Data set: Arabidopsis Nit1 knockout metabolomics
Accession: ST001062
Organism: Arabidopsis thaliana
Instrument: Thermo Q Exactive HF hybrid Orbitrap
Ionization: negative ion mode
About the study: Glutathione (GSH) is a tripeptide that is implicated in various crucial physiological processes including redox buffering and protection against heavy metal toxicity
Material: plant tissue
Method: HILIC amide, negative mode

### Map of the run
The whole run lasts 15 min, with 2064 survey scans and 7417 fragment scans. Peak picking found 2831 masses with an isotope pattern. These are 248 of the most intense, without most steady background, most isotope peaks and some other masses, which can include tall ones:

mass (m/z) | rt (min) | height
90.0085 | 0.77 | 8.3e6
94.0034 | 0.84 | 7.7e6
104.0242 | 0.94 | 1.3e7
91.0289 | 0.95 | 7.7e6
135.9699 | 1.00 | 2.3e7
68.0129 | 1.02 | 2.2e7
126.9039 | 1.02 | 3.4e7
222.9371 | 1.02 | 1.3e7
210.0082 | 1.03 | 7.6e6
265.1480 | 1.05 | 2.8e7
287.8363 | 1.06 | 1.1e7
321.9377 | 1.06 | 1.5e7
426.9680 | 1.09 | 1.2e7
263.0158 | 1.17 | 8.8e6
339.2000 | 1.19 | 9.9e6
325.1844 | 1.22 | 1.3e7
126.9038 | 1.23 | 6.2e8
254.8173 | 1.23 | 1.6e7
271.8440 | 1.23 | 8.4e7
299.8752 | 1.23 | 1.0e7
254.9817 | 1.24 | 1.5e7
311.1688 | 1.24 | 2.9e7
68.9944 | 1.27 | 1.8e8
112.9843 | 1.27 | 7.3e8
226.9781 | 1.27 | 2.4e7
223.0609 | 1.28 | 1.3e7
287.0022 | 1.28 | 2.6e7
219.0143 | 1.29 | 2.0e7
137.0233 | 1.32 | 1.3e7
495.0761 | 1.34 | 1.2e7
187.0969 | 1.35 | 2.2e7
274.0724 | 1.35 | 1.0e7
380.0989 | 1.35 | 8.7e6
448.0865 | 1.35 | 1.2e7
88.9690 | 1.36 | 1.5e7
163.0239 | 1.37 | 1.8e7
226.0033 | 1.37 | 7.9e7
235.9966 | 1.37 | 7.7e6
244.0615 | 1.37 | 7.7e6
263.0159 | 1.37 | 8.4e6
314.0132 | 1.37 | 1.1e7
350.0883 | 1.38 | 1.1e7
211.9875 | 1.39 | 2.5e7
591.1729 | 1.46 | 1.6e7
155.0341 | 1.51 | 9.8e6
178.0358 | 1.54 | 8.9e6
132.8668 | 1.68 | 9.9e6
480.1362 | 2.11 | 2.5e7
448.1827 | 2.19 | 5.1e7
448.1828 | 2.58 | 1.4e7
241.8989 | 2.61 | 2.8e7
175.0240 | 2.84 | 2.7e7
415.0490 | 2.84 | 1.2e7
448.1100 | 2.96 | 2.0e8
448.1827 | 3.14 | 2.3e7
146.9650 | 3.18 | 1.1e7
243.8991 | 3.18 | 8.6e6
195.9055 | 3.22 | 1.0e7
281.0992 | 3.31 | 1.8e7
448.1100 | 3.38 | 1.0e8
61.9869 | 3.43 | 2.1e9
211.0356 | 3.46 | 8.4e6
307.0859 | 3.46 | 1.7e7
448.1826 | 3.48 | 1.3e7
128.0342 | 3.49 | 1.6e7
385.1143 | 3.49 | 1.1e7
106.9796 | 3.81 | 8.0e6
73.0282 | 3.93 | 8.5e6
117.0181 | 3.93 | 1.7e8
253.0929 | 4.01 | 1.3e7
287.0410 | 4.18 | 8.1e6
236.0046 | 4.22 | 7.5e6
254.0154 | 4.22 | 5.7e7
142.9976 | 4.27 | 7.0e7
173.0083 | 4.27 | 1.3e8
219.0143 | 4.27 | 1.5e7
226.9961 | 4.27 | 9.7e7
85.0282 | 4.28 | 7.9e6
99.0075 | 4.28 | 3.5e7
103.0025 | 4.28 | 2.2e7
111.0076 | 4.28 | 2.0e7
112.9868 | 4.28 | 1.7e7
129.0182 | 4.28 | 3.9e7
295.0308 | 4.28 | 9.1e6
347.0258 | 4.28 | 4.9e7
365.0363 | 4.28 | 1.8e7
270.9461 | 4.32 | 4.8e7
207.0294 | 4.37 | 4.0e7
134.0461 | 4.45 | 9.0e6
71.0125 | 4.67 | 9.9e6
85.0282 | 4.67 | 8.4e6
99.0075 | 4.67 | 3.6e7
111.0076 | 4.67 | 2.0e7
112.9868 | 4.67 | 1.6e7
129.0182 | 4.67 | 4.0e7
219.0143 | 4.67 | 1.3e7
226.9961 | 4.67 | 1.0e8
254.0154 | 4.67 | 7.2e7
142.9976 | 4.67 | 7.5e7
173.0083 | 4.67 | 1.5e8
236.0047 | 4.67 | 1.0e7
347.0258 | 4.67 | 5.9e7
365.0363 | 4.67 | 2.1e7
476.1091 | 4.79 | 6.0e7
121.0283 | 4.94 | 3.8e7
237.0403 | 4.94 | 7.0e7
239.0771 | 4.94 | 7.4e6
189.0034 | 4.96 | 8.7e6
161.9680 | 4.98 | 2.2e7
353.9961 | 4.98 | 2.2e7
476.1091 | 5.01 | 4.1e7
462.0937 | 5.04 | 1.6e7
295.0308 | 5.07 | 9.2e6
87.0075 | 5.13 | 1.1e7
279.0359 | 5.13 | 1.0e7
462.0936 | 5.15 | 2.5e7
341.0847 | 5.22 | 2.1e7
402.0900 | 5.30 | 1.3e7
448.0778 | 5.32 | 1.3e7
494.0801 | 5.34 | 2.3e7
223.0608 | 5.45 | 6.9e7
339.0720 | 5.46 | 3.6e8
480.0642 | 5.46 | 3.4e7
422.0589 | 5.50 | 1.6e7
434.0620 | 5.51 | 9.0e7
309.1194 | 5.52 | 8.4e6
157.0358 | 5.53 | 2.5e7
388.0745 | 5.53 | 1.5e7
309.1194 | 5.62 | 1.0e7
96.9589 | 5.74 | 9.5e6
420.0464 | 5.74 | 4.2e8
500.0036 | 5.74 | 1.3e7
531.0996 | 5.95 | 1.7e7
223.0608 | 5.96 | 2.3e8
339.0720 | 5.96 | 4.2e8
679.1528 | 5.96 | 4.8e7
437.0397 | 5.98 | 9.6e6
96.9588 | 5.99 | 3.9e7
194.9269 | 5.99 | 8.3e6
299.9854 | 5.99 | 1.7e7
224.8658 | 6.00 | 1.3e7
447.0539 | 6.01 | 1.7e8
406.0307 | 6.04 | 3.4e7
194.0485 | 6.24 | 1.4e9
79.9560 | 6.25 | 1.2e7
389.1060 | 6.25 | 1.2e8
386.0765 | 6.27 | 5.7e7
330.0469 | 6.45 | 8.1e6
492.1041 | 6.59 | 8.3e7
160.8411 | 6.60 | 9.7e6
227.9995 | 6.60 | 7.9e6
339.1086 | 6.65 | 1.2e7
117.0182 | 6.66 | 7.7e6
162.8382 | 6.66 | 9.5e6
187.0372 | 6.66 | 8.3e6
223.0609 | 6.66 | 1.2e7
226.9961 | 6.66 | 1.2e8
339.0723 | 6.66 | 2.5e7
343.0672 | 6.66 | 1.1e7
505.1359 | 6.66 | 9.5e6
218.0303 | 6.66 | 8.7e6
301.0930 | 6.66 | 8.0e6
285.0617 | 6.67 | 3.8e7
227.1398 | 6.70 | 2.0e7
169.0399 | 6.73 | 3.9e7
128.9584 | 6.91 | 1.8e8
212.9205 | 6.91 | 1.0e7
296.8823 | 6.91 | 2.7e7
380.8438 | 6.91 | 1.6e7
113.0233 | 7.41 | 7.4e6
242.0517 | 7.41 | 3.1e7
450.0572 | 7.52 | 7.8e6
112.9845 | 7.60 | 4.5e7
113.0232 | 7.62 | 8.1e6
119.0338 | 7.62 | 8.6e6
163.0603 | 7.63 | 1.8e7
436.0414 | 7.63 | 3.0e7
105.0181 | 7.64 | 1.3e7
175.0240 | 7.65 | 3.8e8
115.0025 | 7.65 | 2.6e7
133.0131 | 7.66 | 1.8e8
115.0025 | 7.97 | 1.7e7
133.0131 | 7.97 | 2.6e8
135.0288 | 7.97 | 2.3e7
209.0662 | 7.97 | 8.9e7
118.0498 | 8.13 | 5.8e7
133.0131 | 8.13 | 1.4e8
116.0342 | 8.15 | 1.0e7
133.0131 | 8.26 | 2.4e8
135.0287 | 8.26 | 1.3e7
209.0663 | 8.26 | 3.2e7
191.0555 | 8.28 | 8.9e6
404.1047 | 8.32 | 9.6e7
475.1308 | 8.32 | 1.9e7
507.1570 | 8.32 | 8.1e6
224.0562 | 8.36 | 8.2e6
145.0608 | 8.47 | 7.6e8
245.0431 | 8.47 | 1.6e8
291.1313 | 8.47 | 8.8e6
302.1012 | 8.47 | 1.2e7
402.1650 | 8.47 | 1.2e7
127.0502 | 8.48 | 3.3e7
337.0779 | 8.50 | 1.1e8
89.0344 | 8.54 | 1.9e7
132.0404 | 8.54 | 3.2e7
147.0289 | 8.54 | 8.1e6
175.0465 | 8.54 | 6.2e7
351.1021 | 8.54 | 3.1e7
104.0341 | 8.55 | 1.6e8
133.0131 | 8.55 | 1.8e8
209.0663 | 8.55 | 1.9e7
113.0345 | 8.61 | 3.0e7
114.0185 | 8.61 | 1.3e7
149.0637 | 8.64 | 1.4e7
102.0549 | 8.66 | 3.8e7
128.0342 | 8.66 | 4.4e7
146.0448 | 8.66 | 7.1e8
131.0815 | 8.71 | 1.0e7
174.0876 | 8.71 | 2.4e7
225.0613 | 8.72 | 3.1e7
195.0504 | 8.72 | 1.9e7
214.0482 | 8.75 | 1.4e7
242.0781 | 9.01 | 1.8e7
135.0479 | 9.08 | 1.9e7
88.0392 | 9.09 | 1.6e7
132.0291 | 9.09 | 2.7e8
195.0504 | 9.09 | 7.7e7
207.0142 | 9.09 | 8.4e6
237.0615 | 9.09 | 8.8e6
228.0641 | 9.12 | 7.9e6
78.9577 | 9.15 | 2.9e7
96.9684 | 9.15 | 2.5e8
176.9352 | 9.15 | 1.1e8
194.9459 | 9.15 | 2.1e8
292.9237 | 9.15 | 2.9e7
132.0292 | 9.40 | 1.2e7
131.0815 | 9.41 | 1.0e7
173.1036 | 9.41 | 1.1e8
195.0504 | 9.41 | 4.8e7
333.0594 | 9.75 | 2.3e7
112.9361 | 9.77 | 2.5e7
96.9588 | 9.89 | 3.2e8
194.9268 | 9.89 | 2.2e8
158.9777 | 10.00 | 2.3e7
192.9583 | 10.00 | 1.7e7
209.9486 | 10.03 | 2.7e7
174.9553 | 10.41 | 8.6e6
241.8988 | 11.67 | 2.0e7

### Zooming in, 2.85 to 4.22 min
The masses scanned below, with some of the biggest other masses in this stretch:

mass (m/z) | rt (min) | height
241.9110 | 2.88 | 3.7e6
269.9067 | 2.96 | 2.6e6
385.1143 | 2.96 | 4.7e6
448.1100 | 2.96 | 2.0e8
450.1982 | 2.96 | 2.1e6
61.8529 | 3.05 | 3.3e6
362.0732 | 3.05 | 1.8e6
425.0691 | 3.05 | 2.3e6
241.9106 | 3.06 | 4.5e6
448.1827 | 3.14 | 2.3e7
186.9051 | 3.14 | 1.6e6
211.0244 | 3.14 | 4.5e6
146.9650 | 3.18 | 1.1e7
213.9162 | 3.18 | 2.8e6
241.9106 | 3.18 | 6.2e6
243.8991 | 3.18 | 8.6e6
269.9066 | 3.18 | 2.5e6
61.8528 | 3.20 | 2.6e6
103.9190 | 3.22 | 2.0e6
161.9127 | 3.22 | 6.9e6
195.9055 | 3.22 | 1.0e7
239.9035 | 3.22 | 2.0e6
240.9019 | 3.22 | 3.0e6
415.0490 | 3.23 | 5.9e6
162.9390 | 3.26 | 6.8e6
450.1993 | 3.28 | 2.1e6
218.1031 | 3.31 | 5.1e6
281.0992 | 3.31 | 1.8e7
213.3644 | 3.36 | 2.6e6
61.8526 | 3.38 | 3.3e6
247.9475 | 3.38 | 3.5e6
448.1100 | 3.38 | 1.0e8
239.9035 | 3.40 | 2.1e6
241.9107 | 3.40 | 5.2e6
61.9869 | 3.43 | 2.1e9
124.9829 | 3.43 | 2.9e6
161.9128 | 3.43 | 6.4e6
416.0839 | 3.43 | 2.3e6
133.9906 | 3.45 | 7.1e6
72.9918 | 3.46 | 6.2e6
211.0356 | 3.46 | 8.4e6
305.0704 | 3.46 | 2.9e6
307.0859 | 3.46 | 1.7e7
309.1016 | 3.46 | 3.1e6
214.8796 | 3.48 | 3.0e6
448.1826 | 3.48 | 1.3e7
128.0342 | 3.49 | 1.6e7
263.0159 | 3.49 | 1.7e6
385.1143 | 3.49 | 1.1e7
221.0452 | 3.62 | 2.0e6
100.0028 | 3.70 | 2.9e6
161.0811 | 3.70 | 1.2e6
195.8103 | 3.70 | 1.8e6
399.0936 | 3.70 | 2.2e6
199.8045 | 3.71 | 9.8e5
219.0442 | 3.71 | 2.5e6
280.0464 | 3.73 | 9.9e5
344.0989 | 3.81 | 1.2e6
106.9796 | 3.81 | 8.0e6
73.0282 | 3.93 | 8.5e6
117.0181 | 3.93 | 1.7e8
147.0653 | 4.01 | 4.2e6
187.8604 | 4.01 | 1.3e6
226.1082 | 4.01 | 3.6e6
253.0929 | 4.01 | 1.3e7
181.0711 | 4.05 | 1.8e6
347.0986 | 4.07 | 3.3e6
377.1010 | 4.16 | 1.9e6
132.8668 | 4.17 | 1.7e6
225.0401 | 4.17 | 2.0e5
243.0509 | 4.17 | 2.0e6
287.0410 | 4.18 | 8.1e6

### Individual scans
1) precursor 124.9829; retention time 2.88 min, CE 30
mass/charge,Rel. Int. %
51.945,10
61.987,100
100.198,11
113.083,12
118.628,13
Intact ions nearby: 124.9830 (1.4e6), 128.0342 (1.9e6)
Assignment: Reads as inorganic or metal-containing ion. A better scan would help confirm this.

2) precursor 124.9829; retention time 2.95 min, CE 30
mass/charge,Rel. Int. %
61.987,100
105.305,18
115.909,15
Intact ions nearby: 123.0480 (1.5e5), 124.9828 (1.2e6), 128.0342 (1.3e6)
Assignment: Reads as inorganic or metal-containing ion. A better scan would help confirm this.

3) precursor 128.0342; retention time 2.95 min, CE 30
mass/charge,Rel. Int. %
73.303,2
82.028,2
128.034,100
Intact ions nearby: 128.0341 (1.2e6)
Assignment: Ion formula C5H6NO3-; adduct and structure open. Class: Carboxylic acids and derivatives. A better scan would help confirm this.
Assigned peaks:
- 128.034 = precursor
- 82.028 = C4H4NO- (loss of CH2O2)

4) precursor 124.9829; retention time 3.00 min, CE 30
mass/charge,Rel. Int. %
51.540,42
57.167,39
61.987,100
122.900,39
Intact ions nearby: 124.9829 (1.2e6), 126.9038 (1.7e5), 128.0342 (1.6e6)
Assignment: Reads as inorganic or metal-containing ion. A better scan would help confirm this.

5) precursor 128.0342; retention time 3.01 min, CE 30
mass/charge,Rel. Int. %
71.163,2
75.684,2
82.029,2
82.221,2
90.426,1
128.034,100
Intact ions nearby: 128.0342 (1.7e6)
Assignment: Ion formula C5H6NO3-; adduct and structure open. A better scan would help confirm this.

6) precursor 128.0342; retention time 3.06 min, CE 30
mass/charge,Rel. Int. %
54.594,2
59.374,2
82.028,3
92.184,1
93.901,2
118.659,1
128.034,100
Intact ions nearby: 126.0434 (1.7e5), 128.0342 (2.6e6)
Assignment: Ion formula C5H6NO3-; adduct and structure open. A better scan would help confirm this.

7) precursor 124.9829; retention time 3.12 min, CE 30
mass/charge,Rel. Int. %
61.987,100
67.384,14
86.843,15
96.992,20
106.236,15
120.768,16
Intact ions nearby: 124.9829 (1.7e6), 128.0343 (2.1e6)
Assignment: Reads as inorganic or metal-containing ion. A better scan would help confirm this.

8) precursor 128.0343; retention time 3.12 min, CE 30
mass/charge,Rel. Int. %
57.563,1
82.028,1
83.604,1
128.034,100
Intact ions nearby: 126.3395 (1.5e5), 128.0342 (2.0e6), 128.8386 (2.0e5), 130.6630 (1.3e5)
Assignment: Ion formula C5H6NO3-; adduct and structure open. A better scan would help confirm this.

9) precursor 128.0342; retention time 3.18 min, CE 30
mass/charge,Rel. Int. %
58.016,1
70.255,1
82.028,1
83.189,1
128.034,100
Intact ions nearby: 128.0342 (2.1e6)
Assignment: Ion formula C5H6NO3-; adduct and structure open. A better scan would help confirm this.

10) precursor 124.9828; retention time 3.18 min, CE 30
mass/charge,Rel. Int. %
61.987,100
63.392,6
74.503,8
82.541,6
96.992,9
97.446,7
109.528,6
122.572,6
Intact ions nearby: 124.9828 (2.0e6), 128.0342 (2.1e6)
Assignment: Reads as inorganic or metal-containing ion. A better scan would help confirm this.

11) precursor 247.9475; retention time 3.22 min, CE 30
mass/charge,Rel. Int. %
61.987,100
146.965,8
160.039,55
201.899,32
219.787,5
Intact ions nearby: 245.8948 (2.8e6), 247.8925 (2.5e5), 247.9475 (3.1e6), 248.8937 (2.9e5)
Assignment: Reads as inorganic or metal-containing ion.

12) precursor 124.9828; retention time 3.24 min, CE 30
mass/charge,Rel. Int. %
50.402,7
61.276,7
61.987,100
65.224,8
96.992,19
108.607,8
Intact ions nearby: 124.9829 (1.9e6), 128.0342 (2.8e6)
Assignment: Reads as inorganic or metal-containing ion. A better scan would help confirm this.

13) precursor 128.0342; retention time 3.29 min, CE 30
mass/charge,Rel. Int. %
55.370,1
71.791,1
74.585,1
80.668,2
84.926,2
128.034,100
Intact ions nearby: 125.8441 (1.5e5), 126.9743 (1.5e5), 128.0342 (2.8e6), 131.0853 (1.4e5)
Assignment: Ion formula C5H6NO3-; adduct and structure open. A better scan would help confirm this.

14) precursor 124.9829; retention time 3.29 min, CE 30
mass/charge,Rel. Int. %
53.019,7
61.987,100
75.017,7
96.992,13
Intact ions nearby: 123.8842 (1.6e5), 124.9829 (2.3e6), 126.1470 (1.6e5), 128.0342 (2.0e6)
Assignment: Reads as inorganic or metal-containing ion. A better scan would help confirm this.

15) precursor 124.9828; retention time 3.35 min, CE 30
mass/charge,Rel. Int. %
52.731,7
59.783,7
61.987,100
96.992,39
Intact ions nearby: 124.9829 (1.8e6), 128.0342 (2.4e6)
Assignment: Reads as inorganic or metal-containing ion. A better scan would help confirm this.

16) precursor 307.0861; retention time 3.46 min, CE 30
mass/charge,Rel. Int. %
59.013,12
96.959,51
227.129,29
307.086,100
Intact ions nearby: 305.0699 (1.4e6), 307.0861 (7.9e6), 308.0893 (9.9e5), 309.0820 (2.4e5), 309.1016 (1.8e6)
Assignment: Losses from the precursor: SO3 to 227.129. Small ions: 59.013 C2H3O2-. No formula scored well. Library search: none.

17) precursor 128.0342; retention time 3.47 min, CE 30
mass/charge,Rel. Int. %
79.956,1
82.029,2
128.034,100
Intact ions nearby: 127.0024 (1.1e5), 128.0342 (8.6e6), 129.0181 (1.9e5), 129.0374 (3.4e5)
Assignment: Ion formula C5H6NO3-; adduct and structure open. A better scan would help confirm this.
Assigned peaks:
- 128.034 = precursor
- 82.029 = C4H4NO- (loss of CH2O2)

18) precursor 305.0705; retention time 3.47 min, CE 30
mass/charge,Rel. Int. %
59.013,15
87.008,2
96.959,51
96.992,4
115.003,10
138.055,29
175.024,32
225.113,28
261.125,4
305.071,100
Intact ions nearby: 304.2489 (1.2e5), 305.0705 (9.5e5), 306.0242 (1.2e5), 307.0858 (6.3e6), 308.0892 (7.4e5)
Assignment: Losses from the precursor: SO3 to 225.113. Small ions: 115.003 C4H3O4-, 59.013 C2H3O2-. No formula scored well. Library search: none.

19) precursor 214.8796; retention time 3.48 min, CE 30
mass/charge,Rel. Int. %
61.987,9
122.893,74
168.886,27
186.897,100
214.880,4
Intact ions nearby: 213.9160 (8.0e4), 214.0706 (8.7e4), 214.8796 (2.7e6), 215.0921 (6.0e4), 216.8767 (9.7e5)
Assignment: Reads as inorganic or metal-containing ion.

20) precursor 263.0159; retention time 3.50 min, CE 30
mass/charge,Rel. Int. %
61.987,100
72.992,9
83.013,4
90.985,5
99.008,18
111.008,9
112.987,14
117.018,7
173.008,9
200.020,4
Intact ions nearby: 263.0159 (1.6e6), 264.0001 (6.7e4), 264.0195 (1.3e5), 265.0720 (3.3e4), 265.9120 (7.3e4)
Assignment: Ion formula probably C7H7N2O9-.
Assigned peaks:
- 173.008 = C6H5O6- (loss of CH2N2O3)
- 117.018 = C4H5O4-
- 112.987 = C4HO4-
- 111.008 = C5H3O3-
- 99.008 = C4H3O3-
- 83.013 = C4H3O2-
- 72.992 = C2HO3-

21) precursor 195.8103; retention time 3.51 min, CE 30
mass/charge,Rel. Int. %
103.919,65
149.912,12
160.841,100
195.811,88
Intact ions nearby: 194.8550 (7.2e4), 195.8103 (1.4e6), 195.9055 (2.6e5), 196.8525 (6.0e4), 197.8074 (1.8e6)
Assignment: Reads as inorganic or metal-containing ion. A better scan would help confirm this.

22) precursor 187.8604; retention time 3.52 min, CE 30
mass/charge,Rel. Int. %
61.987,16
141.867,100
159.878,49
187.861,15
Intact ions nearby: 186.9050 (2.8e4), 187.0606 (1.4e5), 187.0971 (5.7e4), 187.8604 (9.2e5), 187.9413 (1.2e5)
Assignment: Reads as inorganic or metal-containing ion.

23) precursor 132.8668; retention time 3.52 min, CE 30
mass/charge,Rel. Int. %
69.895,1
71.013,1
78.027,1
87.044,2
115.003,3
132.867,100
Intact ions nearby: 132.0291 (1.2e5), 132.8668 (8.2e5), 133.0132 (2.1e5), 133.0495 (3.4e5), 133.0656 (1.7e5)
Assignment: No formula scored well. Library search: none.

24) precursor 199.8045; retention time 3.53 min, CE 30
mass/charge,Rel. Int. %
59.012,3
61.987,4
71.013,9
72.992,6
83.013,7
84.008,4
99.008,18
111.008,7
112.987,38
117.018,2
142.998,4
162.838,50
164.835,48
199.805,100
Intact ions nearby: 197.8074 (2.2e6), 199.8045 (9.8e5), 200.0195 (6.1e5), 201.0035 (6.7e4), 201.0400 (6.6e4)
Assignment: Reads as inorganic or metal-containing ion.

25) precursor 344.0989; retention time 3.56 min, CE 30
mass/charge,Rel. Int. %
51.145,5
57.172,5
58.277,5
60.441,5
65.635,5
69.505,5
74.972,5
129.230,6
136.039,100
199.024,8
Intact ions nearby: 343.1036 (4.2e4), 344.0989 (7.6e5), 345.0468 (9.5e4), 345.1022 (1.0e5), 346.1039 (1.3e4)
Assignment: Ion formula probably C14H18NO9-.
Possible structures for C13H17NO7 [M+HCOO]- (probability):
- NC(=O)c1ccc(OC2OC(CO)C(O)C(O)C2O)cc1: 0.22
- anthraniloyl-O-glucose, Nc1ccccc1C(=O)OC1OC(CO)C(O)C(O)C1O: 0.10
- NC(=O)c1cccc(OC2OC(CO)C(O)C(O)C2O)c1: 0.07
- something else: 0.61
Assigned peaks:
- 199.024 = C8H7O6-
- 136.039 = C7H6NO2-

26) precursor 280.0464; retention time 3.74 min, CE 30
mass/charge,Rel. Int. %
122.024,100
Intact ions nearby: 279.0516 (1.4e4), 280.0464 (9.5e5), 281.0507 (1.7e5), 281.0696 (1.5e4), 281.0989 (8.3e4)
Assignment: Likely formula C12H11NO7 ([M-H]-, ion C12H10NO7-). Class: Pyridines and derivatives.
Possible structures for C12H11NO7 [M-H]- (probability):
- O=C1OC(C(O)COC(=O)c2cccnc2)C(O)=C1O: 0.46
- O=C1OC(C(O)CO)C(OC(=O)c2cccnc2)=C1O: 0.24
- something else: 0.30
Assigned peaks:
- 122.024 = C6H4NO2-

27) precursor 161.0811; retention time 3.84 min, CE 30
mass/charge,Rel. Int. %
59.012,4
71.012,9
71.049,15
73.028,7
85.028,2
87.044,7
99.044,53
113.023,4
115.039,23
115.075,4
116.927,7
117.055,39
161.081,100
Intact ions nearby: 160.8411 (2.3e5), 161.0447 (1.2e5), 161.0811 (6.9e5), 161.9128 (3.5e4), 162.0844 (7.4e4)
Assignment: Ion formula C7H13O4-; adduct and structure open.
Assigned peaks:
- 161.081 = precursor
- 117.055 = C5H9O3- (loss of C2H4O)
- 115.075 = C6H11O2- (loss of CH2O2)
- 115.039 = C5H7O3- (loss of C2H6O)
- 113.023 = C5H5O3-
- 99.044 = C5H7O2- (loss of C2H6O2)
- 87.044 = C4H7O2- (loss of C3H6O2)
- 85.028 = C4H5O2- (loss of C3H8O2)
- 73.028 = C3H5O2- (loss of C4H8O2)
- 71.049 = C4H7O- (loss of C3H6O3)
- 71.012 = C3H3O2- (loss of C4H10O2)
- 59.012 = C2H3O2-

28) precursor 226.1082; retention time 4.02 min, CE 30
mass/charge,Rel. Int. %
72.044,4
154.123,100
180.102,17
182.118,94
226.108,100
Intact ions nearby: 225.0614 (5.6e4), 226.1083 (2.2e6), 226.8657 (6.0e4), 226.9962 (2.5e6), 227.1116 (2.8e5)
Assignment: Ion formula C11H16NO4-; adduct and structure open.
Assigned peaks:
- 226.108 = precursor
- 182.118 = C10H16NO2- (loss of CO2)
- 180.102 = C10H14NO2- (loss of CH2O2)
- 154.123 = C9H16NO- (loss of C2O3)
- 72.044 = C3H6NO-

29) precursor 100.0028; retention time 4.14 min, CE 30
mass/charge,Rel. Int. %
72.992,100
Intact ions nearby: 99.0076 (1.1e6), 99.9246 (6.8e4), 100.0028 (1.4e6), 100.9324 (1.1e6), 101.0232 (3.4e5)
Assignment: Losses from the precursor: HCN to 72.992. Small ions: 72.992 C2HO3-. No formula scored well. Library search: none.

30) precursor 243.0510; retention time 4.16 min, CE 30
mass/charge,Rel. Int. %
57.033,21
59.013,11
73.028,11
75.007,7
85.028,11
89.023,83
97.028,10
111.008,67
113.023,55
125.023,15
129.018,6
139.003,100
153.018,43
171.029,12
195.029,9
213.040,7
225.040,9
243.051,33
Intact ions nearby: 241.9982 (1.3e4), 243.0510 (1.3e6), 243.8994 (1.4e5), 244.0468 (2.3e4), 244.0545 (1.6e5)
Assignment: Likely formula C10H12O7 ([M-H]-, ion C10H11O7-).
Assigned peaks:
- 243.051 = precursor
- 225.040 = C10H9O6- (loss of H2O)
- 213.040 = C9H9O6- (loss of CH2O)
- 195.029 = C9H7O5- (loss of CH4O2)
- 171.029 = C7H7O5- (loss of C3H4O2)
- 153.018 = C7H5O4- (loss of C3H6O3)
- 129.018 = C5H5O4-
- 125.023 = C6H5O3-
- 113.023 = C5H5O3-
- 111.008 = C5H3O3-
- 97.028 = C5H5O2-
- 89.023 = C3H5O3-
- 85.028 = C4H5O2-
- 75.007 = C2H3O3-
- 73.028 = C3H5O2-
- 59.013 = C2H3O2-
- 57.033 = C3H5O-

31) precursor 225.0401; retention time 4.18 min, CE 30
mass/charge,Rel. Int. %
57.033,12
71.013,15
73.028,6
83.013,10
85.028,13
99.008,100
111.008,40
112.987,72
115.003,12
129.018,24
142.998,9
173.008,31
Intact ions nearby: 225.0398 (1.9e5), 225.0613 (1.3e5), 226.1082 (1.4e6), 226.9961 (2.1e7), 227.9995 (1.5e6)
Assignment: Appears at about the same time as scan 30, and together they fit one molecule, C10H12O7, as [M-H]- there and [M-H-H2O]- here. That would make the ion C10H9O6-.
Assigned peaks:
- 173.008 = C6H5O6- (loss of C4H4)
- 142.998 = C5H3O5- (loss of C5H6O)
- 129.018 = C5H5O4- (loss of C5H4O2)
- 115.003 = C4H3O4-
- 112.987 = C4HO4-
- 111.008 = C5H3O3-
- 99.008 = C4H3O3-
- 85.028 = C4H5O2-
- 83.013 = C4H3O2-
- 73.028 = C3H5O2-
- 71.013 = C3H3O2-
- 57.033 = C3H5O-

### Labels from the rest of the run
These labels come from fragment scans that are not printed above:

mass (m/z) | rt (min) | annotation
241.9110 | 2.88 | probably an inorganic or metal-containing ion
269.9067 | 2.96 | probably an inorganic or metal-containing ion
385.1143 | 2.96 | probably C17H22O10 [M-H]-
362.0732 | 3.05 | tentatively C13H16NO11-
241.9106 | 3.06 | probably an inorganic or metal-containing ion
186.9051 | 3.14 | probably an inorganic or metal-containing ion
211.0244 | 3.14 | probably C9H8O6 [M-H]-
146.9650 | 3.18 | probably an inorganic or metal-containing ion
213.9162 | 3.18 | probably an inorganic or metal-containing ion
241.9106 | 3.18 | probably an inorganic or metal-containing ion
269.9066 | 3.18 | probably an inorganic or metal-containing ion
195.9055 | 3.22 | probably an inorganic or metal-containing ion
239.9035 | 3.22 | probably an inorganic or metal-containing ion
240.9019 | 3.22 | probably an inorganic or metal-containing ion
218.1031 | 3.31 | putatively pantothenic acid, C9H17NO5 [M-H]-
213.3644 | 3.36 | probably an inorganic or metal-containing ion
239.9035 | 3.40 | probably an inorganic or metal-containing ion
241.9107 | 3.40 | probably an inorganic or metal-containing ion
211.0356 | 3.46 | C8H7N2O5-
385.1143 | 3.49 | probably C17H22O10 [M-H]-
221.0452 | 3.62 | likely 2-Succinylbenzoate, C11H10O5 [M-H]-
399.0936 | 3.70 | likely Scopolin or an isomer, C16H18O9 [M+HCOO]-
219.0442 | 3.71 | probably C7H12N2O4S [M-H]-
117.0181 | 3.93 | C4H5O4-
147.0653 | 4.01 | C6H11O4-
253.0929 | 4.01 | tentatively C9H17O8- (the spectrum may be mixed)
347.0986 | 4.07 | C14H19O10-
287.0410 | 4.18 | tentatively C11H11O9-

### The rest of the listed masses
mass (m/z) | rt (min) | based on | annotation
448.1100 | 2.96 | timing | probably [M+NO3]- of the molecule that gives 385.1143 (C17H22O10)
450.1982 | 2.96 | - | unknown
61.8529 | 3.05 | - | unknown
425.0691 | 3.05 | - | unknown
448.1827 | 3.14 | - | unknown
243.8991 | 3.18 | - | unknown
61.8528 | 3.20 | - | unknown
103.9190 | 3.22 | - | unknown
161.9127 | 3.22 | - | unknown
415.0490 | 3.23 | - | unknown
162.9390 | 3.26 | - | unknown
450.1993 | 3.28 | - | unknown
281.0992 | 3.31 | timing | probably [M+NO3]- of the molecule that gives 218.1031 (putatively pantothenic acid)
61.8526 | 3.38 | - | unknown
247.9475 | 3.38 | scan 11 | probably an inorganic or metal-containing ion
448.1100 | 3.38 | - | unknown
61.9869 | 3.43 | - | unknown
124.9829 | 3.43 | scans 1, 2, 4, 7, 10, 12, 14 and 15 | probably an inorganic or metal-containing ion
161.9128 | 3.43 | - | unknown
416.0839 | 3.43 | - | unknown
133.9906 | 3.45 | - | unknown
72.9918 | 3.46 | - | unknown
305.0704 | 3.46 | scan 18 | unknown
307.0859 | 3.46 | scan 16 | unknown
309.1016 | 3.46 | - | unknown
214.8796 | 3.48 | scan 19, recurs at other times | probably an inorganic or metal-containing ion (perhaps background, or a peak's tail)
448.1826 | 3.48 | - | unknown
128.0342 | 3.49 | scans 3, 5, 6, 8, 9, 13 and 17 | probably C5H6NO3-
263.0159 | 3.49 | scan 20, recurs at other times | tentatively C7H7N2O9- (perhaps background, or a peak's tail)
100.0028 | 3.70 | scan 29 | unknown
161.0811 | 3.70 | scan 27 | C7H13O4-
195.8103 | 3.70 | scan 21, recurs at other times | probably an inorganic or metal-containing ion (perhaps background, or a peak's tail)
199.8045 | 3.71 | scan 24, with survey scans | probably an isotope peak of 197.8074
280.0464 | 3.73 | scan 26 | probably C12H11NO7 [M-H]-
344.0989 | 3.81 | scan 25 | tentatively C14H18NO9-
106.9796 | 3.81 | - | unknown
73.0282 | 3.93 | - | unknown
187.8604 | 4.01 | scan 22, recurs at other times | probably an inorganic or metal-containing ion (perhaps background, or a peak's tail)
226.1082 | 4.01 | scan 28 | C11H16NO4-
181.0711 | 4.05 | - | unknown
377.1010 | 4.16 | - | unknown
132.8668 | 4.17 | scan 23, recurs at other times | unknown (perhaps background, or a peak's tail)
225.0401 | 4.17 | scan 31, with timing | probably [M-H-H2O]- of the molecule that gives 243.0509 (C10H12O7)
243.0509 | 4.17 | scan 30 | probably C10H12O7 [M-H]-

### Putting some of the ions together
- At 2.96 min, 2 masses probably come from one molecule, C17H22O10: 385.1143 [M-H]- and 448.1100 [M+NO3]-.
- At 3.31 min, 2 masses probably come from one molecule, putatively pantothenic acid (C9H17NO5): 218.1031 [M-H]- and 281.0992 [M+NO3]-.
- At 4.17 min, 2 masses probably come from one molecule, C10H12O7: 243.0509 [M-H]- and 225.0401 [M-H-H2O]-.